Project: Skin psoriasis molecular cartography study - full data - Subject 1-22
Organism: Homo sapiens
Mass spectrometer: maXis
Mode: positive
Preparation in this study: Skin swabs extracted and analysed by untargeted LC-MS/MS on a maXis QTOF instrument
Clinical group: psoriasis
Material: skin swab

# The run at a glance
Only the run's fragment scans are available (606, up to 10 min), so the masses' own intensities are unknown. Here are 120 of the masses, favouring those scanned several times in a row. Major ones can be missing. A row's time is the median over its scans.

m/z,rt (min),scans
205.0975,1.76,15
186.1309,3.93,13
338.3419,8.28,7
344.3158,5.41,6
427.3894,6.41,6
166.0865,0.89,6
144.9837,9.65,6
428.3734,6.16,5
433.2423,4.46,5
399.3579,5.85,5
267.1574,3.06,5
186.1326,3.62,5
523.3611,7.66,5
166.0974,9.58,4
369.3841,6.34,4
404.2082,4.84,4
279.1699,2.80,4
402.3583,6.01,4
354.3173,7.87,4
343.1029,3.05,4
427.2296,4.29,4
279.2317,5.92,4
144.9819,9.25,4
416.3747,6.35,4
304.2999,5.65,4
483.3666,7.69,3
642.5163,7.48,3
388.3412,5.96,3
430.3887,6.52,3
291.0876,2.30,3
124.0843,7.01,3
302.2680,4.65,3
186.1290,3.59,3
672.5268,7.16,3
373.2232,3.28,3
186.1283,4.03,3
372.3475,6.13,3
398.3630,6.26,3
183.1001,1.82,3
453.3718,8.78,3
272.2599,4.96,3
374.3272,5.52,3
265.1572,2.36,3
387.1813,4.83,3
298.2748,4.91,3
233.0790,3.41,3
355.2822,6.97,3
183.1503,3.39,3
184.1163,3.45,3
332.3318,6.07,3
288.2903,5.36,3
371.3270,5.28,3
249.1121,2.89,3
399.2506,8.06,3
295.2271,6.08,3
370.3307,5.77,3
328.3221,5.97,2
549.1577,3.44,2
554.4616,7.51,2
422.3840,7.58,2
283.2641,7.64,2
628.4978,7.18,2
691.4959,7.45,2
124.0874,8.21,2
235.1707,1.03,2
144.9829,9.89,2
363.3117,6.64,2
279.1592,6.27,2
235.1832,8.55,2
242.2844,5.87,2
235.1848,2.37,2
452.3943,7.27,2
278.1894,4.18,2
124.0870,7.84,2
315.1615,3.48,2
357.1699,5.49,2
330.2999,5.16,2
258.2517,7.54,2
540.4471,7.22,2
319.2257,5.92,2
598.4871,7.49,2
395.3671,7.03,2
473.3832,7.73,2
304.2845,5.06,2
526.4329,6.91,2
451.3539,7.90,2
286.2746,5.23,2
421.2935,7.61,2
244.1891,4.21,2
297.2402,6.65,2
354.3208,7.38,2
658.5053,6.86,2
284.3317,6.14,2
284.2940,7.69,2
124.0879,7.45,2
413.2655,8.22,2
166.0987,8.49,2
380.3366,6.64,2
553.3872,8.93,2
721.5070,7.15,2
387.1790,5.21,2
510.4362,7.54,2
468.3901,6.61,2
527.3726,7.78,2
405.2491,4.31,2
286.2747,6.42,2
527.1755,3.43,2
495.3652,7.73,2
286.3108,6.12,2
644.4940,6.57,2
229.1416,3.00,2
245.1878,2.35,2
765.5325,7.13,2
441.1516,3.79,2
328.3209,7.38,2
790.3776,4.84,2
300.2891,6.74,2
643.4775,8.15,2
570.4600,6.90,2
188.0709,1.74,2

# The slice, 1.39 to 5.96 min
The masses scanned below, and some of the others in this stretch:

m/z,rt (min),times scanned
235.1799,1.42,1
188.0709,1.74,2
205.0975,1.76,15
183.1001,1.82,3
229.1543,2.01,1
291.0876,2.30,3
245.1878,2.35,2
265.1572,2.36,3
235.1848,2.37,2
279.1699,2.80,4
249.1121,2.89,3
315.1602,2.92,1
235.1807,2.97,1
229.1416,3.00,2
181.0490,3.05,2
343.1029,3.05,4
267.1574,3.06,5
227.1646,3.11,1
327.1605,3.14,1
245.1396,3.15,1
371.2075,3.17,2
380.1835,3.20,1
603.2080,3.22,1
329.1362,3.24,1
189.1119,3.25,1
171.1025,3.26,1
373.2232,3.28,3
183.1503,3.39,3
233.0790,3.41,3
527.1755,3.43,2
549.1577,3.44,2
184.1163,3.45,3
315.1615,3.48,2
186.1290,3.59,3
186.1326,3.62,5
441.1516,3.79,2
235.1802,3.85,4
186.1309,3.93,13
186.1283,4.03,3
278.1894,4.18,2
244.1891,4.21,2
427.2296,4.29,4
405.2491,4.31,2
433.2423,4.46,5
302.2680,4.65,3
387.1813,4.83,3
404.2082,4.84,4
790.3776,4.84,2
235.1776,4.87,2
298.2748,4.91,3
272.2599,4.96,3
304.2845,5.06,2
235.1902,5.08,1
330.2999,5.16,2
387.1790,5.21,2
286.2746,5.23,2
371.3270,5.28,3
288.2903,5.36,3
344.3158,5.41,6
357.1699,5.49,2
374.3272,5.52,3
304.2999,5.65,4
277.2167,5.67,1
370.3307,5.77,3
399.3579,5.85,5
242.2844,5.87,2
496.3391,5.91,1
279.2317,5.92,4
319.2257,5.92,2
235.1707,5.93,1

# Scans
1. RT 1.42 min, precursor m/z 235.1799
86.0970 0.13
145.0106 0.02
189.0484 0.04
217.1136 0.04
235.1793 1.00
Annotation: Ion C14H23N2O+, likely [M+H]+ of C14H22N2O; structure open. Likely class: Benzene and substituted derivatives.
Annotated peaks: 86.0970 C5H12N+; 235.1793 precursor

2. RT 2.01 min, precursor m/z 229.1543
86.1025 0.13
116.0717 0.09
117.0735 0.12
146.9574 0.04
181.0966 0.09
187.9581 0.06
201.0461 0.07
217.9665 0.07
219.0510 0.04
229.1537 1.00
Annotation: Ion formula probably C11H21N2O3+. This scan alone may not settle the call.

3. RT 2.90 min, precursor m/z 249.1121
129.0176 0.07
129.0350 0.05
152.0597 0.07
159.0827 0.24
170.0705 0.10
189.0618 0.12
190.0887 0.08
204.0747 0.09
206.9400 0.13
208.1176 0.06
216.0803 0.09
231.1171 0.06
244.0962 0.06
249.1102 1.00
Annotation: The ion is C14H17O4+. This scan alone may not settle the call.

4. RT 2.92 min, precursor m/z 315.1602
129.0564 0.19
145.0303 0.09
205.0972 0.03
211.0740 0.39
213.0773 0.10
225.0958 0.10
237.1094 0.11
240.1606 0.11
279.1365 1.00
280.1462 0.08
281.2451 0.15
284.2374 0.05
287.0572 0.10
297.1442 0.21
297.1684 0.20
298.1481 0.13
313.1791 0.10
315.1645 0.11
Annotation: Ion C19H23O4+, likely [M+H]+ of C19H22O4; structure open. This scan alone may not settle the call.
Annotated peaks: 211.0740 C14H11O2+; 279.1365 C19H19O2+

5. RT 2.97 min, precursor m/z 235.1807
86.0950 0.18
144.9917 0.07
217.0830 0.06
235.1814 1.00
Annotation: The ion is C14H23N2O+. This scan alone may not settle the call.

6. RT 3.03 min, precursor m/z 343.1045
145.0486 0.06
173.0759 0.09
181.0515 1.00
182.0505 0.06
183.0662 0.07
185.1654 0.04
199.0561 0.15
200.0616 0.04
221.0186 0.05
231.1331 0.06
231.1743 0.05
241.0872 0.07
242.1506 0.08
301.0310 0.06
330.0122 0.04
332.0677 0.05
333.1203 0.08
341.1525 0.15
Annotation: Ion formula probably C15H19O9+. This scan alone may not settle the call. Much of the strong signal is not assigned to this ion.

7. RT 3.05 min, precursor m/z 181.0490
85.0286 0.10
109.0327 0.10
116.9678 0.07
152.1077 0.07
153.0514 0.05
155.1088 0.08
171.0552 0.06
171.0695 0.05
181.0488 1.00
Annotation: Ion C9H9O4+, likely [M+H]+ of C9H8O4; structure open.

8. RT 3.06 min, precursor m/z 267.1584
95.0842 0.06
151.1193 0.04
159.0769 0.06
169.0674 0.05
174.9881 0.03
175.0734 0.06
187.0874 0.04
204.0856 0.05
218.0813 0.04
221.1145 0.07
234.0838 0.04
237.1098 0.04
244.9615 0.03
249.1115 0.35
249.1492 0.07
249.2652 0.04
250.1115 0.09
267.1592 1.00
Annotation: The ion is C15H23O4+. This scan alone may not settle the call.

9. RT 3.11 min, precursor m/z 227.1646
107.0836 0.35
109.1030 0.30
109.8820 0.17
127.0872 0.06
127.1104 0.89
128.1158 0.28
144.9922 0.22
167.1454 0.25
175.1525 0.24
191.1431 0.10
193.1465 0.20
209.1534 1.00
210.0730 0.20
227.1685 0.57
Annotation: Neutral losses: H2O to 209.1534, 2 H2O to 191.1431. Formula: undetermined. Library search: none.

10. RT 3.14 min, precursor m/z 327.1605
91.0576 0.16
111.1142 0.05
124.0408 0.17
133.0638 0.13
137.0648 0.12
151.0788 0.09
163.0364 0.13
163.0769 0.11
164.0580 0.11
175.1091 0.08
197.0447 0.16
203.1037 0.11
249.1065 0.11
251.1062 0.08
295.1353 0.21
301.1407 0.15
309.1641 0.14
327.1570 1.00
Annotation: Ion formula probably C20H23O4+. This scan alone may not settle the call.

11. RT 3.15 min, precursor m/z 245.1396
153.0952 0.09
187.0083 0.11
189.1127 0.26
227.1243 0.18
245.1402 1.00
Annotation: Ion formula probably C12H21O5+. This scan alone may not settle the call.

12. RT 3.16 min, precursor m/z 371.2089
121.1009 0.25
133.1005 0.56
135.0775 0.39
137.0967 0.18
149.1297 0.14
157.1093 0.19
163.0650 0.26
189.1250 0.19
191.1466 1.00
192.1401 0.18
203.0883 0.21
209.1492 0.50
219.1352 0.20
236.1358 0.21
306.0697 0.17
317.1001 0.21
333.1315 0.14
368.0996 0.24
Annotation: The ion is C19H31O7+. This scan alone may not settle the call. Much of the strong signal is not assigned to this ion.

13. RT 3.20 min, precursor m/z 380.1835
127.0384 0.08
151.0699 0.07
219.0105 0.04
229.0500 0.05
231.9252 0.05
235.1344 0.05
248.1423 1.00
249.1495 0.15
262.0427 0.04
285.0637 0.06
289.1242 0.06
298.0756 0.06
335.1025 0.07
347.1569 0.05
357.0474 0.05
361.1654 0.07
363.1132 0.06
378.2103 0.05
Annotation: [M+H]+ of C18H25N3O6; best candidate, uncertain: CCCCCC(=O)Cc1cnc2ccn(C3OC(CO)C(O)C3O)c(=O)n12. This scan alone may not settle the call.
Annotated peaks: 127.0384 C6H7O3+; 235.1344 C14H19O3+; 248.1423 C15H20O3+•; 249.1495 C15H21O3+
Candidates for C18H25N3O6 [M+H]+, with the chance of each: 0.53 CCCCCC(=O)Cc1cnc2ccn(C3OC(CO)C(O)C3O)c(=O)n12; 0.47 none of these

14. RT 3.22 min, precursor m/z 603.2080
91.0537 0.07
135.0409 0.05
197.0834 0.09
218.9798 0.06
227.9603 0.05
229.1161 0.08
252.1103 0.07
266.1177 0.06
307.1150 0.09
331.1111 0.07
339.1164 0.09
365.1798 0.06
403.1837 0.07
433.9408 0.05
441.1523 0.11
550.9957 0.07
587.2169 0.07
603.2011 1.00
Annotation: Ion formula probably C28H36NaO13+. This scan alone may not settle the call.

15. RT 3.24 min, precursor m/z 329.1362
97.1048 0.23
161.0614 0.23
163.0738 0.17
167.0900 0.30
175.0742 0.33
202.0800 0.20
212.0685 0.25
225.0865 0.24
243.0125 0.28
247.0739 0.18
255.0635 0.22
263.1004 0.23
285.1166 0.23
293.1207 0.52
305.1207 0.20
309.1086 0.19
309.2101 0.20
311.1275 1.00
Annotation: The ion is C19H21O5+. This scan alone may not settle the call. Much of the strong signal is not assigned to this ion.

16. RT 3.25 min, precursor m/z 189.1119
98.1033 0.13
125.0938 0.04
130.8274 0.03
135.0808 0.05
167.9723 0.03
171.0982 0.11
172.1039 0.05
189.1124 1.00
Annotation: The ion is C9H17O4+.

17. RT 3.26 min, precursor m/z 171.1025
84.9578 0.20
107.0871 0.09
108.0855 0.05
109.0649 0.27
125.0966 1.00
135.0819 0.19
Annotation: Ion C9H15O3+, likely [M+H]+ of C9H14O3; structure open.
Annotated peaks: 109.0649 C7H9O+; 125.0966 C8H13O+

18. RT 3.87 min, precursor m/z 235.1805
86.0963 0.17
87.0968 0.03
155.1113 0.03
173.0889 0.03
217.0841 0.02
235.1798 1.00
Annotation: Ion C14H23N2O+, likely [M+H]+ of C14H22N2O; structure open.
Annotated peaks: 86.0963 C5H12N+; 235.1798 precursor

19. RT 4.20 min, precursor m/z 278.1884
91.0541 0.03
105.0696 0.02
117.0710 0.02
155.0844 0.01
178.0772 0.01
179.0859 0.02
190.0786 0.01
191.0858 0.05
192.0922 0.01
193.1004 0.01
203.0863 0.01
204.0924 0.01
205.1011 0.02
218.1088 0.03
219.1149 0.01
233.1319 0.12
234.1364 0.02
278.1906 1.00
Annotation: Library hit: Amitriptyline; C20H23N; [M+H]+; c1cccc2c1CCc1ccccc1C2=CCCN(C)C.
Annotated peaks: 91.0541 C7H7+ benzyl/tropylium; 105.0696 C8H9+; 117.0710 C9H9+; 155.0844 C12H11+; 179.0859 C14H11+; 191.0858 C15H11+; 192.0922 C15H12+•; 193.1004 C15H13+; 205.1011 C16H13+ (*C=C1c2ccccc2CCc2ccccc21); 218.1088 C17H14+•; 233.1319 C18H17+; 278.1906 precursor

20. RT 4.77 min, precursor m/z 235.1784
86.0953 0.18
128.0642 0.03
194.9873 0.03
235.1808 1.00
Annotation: Ion formula probably C14H23N2O+. This scan alone may not settle the call.
Annotated peaks: 86.0953 C5H12N+; 235.1808 precursor

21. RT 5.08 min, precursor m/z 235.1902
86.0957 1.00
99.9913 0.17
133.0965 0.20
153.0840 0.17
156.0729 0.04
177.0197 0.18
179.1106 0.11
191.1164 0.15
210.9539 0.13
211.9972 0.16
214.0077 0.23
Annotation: Small ions: 86.0957 C5H12N+. Formula: undetermined. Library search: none.

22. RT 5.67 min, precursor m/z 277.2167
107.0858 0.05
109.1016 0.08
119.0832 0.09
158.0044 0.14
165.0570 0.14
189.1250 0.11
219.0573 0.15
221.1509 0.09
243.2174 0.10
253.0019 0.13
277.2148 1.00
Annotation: Ion formula probably C18H29O2+. This scan alone may not settle the call.

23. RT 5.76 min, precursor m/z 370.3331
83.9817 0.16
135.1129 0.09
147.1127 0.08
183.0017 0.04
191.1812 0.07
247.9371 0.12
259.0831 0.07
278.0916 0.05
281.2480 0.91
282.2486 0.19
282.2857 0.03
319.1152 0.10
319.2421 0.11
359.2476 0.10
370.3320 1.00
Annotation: The ion is C22H44NO3+. This scan alone may not settle the call.
Annotated peaks: 281.2480 C18H33O2+; 370.3320 precursor

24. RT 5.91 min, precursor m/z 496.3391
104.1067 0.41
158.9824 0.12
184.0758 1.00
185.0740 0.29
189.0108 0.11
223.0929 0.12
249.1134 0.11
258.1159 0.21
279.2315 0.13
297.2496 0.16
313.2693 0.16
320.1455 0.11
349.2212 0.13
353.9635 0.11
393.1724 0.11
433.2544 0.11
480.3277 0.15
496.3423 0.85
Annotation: The ion is C24H51NO7P+. Likely class: Glycerophospholipids.
Annotated peaks: 104.1067 C5H14NO+; 184.0758 C12H10NO+; 249.1134 C14H17O4+; 496.3423 precursor

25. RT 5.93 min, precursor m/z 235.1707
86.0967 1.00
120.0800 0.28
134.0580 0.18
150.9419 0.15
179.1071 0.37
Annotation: Neutral losses: C4H8 to 179.1071. Formula: undetermined. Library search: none.

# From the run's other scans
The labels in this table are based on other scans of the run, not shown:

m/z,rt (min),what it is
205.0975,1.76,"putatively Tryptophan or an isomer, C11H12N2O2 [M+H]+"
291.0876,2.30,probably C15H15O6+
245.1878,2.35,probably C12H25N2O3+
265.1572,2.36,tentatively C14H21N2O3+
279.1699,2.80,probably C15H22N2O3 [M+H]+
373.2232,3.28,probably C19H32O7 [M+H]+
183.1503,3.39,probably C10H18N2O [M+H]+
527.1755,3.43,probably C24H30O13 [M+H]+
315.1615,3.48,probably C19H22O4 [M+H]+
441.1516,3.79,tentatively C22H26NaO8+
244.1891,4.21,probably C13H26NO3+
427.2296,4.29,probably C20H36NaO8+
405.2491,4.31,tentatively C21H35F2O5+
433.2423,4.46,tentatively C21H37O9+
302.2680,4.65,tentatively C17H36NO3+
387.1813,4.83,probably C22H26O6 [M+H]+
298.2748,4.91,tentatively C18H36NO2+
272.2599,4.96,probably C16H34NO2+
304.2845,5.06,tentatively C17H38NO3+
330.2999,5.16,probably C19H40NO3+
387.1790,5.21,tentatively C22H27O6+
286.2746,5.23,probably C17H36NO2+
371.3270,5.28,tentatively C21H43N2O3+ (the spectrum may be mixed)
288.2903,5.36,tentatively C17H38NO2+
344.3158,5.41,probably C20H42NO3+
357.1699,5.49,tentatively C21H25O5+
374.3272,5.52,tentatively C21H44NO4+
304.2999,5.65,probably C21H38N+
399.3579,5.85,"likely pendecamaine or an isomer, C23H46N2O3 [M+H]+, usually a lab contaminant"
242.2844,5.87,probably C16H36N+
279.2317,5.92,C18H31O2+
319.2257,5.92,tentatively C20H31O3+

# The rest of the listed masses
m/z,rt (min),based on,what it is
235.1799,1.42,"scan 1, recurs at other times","probably C14H22N2O [M+H]+ (perhaps background, or a peak's tail)"
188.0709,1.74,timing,probably [M+H-NH3]+ of the molecule that gives 205.0975 (putatively Tryptophan or an isomer)
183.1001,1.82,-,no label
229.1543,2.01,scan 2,tentatively C11H21N2O3+
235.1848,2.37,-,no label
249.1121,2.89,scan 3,probably C14H17O4+
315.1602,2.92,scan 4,probably C19H22O4 [M+H]+
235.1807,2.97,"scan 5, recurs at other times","probably C14H23N2O+ (perhaps background, or a peak's tail)"
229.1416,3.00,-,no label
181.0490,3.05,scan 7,probably C9H8O4 [M+H]+
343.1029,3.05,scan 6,tentatively C15H19O9+ (the spectrum may be mixed)
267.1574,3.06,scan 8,probably C15H23O4+
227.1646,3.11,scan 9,no label
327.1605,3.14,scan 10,tentatively C20H23O4+
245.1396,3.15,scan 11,tentatively C12H21O5+
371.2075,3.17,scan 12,probably C19H31O7+ (the spectrum may be mixed)
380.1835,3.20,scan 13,"tentatively CCCCCC(=O)Cc1cnc2ccn(C3OC(CO)C(O)C3O)c(=O)n12, C18H25N3O6 [M+H]+"
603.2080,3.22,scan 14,tentatively C28H36NaO13+
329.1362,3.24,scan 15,probably C19H21O5+ (the spectrum may be mixed)
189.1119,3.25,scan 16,probably C9H17O4+
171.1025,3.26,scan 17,probably C9H14O3 [M+H]+
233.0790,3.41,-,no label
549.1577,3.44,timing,probably [M+Na]+ of the molecule that gives 527.1755 (C24H30O13)
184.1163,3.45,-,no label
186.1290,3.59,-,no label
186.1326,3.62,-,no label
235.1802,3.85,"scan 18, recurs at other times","probably C14H22N2O [M+H]+ (perhaps background, or a peak's tail)"
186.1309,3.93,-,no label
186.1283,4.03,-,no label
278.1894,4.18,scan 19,"putatively Amitriptyline, C20H23N [M+H]+"
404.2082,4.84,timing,probably [M+NH4]+ of the molecule that gives 387.1813 (C22H26O6)
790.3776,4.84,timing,probably [2M+NH4]+ of the molecule that gives 387.1813 (C22H26O6)
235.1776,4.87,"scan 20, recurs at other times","tentatively C14H23N2O+ (perhaps background, or a peak's tail)"
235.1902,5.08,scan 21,no label
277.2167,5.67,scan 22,tentatively C18H29O2+
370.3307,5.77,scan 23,probably C22H44NO3+
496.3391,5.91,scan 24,C24H51NO7P+
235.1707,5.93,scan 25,no label

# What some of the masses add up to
- At 1.76 min, 2 masses probably come from one molecule, putatively Tryptophan or an isomer (C11H12N2O2): 205.0975 [M+H]+ and 188.0709 [M+H-NH3]+.
- At 3.43 min, 2 masses probably come from one molecule, C24H30O13: 527.1755 [M+H]+ and 549.1577 [M+Na]+.
- At 4.83 min, 3 masses probably come from one molecule, C22H26O6: 387.1813 [M+H]+, 404.2082 [M+NH4]+ and 790.3776 [2M+NH4]+.